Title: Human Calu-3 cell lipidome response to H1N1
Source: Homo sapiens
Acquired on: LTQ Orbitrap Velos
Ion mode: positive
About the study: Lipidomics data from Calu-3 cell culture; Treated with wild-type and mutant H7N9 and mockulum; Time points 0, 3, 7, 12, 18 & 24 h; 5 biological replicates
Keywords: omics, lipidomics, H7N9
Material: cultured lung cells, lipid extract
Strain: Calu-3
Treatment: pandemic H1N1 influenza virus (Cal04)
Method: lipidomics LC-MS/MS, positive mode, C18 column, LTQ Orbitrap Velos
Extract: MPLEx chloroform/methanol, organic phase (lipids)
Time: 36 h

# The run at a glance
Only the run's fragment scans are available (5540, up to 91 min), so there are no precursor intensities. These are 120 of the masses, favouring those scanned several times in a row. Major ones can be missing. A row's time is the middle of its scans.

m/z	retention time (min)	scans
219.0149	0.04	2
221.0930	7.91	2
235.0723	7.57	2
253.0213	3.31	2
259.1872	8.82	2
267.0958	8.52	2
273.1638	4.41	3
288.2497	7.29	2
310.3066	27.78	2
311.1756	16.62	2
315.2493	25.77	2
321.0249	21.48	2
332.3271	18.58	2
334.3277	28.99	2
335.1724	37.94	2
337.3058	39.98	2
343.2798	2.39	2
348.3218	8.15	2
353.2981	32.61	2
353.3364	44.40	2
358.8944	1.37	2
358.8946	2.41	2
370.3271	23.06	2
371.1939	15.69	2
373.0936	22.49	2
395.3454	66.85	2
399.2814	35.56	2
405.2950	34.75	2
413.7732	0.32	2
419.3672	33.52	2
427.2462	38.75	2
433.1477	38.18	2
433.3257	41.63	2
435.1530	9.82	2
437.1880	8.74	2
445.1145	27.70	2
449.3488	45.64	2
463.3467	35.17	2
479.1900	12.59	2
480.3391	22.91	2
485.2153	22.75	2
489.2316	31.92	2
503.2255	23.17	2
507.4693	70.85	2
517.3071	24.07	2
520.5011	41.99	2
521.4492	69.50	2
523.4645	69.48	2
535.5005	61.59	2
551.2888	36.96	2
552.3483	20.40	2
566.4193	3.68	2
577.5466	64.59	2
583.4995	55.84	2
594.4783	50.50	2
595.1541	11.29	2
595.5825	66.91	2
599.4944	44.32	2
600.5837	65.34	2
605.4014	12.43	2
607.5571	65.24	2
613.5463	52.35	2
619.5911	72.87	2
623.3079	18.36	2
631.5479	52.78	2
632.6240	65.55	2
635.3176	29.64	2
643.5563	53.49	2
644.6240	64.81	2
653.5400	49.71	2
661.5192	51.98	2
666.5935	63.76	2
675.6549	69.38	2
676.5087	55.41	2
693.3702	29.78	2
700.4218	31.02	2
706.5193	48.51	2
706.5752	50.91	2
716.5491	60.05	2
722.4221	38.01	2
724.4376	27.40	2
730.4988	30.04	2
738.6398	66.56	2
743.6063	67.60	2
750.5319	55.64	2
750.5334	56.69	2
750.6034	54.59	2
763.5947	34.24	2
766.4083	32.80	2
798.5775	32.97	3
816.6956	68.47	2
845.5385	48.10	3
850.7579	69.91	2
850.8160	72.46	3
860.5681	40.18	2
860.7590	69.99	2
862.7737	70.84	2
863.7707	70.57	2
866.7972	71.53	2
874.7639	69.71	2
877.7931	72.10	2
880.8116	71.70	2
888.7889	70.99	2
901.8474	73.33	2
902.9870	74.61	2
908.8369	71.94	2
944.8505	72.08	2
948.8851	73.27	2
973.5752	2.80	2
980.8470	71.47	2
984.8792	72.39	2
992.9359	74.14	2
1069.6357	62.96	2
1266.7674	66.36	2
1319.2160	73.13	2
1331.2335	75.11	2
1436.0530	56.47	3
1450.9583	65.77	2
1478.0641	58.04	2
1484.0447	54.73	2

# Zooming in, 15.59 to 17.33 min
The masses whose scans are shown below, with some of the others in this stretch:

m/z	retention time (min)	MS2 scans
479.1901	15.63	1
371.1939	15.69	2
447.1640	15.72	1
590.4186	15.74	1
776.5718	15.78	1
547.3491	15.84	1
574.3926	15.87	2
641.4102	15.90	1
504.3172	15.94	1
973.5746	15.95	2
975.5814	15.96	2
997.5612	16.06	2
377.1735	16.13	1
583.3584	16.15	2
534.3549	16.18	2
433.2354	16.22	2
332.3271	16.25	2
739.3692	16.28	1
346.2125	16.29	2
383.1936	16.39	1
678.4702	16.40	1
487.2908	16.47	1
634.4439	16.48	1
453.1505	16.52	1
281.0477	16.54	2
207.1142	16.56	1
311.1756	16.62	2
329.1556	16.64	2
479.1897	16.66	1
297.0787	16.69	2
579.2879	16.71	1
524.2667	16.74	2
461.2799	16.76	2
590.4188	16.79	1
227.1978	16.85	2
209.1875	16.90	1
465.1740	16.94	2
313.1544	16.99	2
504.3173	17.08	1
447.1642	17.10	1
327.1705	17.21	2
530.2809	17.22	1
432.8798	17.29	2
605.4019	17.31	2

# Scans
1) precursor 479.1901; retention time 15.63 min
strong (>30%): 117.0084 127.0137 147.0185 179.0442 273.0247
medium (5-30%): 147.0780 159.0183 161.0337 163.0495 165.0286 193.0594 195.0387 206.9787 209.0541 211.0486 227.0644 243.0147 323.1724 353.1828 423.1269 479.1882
Reads as calcium adduct ion (CaC18H35N2O10+).

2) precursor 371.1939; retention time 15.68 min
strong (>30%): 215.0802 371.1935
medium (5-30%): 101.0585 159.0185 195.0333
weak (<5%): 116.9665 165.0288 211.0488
Likely metal adduct ion.

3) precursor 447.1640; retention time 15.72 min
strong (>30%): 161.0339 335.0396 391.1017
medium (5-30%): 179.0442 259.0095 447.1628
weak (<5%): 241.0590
Mass differences fit C4H8 to 391.1017. Candidate ion formulas, none certain: C22H24N4NaO5+ 0.13.

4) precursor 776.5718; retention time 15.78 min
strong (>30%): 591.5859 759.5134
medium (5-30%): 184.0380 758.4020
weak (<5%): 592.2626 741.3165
Best ion formula, uncertain: C38H82NO14+. This scan alone may not settle the call. Much of the strong signal is not assigned to this ion.

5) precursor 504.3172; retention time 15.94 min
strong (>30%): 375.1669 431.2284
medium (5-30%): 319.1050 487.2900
Mass differences fit NH3 to 487.2900. Candidate ion formulas, none certain: C25H46NO9+ 0.81; C26H50NO4S2+ 0.12. Top candidate: [M+NH4]+ of C25H42O9. Under C25H46NO9+: assigned product ions: 487.2900 C25H43O9+, 431.2284 C21H35O9+, 375.1669 C17H27O9+.

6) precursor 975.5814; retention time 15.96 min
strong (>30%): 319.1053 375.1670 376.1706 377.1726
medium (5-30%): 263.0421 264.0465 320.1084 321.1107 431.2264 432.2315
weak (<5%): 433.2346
Best ion formula, uncertain: C58H87O8P2+. What was isolated is the M+2 isotope of that ion.

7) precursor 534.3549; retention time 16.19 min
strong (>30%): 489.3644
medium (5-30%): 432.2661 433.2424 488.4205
Candidate ion formulas, none certain: C27H53NO7P+ 0.19.

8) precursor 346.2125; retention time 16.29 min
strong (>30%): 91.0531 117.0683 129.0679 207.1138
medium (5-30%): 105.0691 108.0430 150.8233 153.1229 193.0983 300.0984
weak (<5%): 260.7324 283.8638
Best ion formula, uncertain: C19H28N3O3+.

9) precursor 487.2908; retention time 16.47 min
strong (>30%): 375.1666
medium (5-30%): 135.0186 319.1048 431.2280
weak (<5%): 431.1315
Mass differences fit C4H8 to 431.2280. Candidate ion formulas, none certain: C26H39N4O5+ 0.10.

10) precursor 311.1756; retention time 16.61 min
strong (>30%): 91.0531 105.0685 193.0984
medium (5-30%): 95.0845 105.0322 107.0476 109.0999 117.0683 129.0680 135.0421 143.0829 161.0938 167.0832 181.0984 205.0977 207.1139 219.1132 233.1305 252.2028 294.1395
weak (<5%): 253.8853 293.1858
Best ion formula, uncertain: C19H23N2O2+. This scan alone may not settle the call.

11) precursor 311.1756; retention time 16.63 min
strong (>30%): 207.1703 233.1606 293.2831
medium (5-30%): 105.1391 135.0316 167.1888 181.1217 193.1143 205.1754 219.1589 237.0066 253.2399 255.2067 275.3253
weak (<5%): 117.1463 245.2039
Best ion formula, uncertain: C19H23N2O2+. This scan alone may not settle the call. Much of the strong signal is not assigned to this ion.

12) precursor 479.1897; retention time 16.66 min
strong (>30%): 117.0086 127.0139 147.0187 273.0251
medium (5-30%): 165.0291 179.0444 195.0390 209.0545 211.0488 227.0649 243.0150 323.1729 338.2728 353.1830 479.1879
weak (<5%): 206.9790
Reads as calcium adduct ion (CaC18H35N2O10+).

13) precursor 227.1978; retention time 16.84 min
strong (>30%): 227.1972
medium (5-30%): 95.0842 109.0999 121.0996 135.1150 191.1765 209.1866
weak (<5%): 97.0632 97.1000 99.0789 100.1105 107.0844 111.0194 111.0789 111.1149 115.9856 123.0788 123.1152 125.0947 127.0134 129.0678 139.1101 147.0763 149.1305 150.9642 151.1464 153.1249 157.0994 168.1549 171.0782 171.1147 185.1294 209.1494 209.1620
Mass differences fit H2O to 209.1866, 2 H2O to 191.1765.

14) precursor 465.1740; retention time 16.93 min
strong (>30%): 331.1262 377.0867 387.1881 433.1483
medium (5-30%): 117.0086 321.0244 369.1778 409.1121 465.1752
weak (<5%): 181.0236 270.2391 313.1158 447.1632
Mass differences fit CH4O to 433.1483, C4H8 to 409.1121. Candidate ion formulas, none certain: C17H30N4O9P+ 0.09.

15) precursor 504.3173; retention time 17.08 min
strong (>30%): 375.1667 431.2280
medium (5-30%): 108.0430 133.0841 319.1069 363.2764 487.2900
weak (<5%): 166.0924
Mass differences fit NH3 to 487.2900.

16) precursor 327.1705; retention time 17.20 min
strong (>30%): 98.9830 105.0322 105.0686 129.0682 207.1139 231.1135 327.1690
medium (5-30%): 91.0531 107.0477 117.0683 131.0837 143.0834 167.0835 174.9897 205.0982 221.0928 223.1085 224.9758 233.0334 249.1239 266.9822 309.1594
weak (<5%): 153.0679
Best ion formula, uncertain: C19H23N2O3+. This scan alone may not settle the call.

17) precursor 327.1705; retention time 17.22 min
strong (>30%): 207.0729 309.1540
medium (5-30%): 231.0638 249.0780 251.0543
Best ion formula, uncertain: C19H23N2O3+. This scan alone may not settle the call. Much of the strong signal is not assigned to this ion.

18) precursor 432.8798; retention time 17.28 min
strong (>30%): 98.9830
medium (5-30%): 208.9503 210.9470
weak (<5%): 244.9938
Likely inorganic or metal-containing ion.

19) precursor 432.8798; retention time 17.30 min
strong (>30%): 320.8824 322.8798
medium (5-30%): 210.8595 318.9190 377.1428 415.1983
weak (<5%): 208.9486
Likely inorganic or metal-containing ion. This scan alone may not settle the call.

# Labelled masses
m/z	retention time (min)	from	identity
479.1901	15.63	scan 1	probably a calcium adduct ion
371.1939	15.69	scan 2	probably a metal adduct ion
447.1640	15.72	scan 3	no label
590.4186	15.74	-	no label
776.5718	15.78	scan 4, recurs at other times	tentatively C38H82NO14+ (the spectrum may be mixed) (perhaps background, or a peak's tail)
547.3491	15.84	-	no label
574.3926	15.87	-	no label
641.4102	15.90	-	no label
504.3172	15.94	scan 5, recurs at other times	no label (perhaps background, or a peak's tail)
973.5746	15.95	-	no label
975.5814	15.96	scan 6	perhaps an isotope peak of C58H87O8P2+
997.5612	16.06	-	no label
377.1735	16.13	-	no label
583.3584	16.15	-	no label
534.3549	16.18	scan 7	no label
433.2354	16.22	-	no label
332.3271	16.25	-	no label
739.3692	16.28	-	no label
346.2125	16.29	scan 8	tentatively C19H28N3O3+
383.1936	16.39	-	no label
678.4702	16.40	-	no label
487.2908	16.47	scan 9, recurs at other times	no label (perhaps background, or a peak's tail)
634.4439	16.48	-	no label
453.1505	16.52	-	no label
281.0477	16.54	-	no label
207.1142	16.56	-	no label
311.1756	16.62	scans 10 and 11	tentatively C19H23N2O2+
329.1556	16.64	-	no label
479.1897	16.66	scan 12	probably a calcium adduct ion
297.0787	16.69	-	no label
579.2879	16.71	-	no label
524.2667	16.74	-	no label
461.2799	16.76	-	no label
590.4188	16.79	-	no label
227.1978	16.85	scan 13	no label
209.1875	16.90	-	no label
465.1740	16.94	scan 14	no label
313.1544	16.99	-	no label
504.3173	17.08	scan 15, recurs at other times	no label (perhaps background, or a peak's tail)
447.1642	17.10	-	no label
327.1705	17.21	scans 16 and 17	tentatively C19H23N2O3+
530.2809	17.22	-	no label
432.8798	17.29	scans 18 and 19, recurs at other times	probably an inorganic or metal-containing ion (perhaps background, or a peak's tail)
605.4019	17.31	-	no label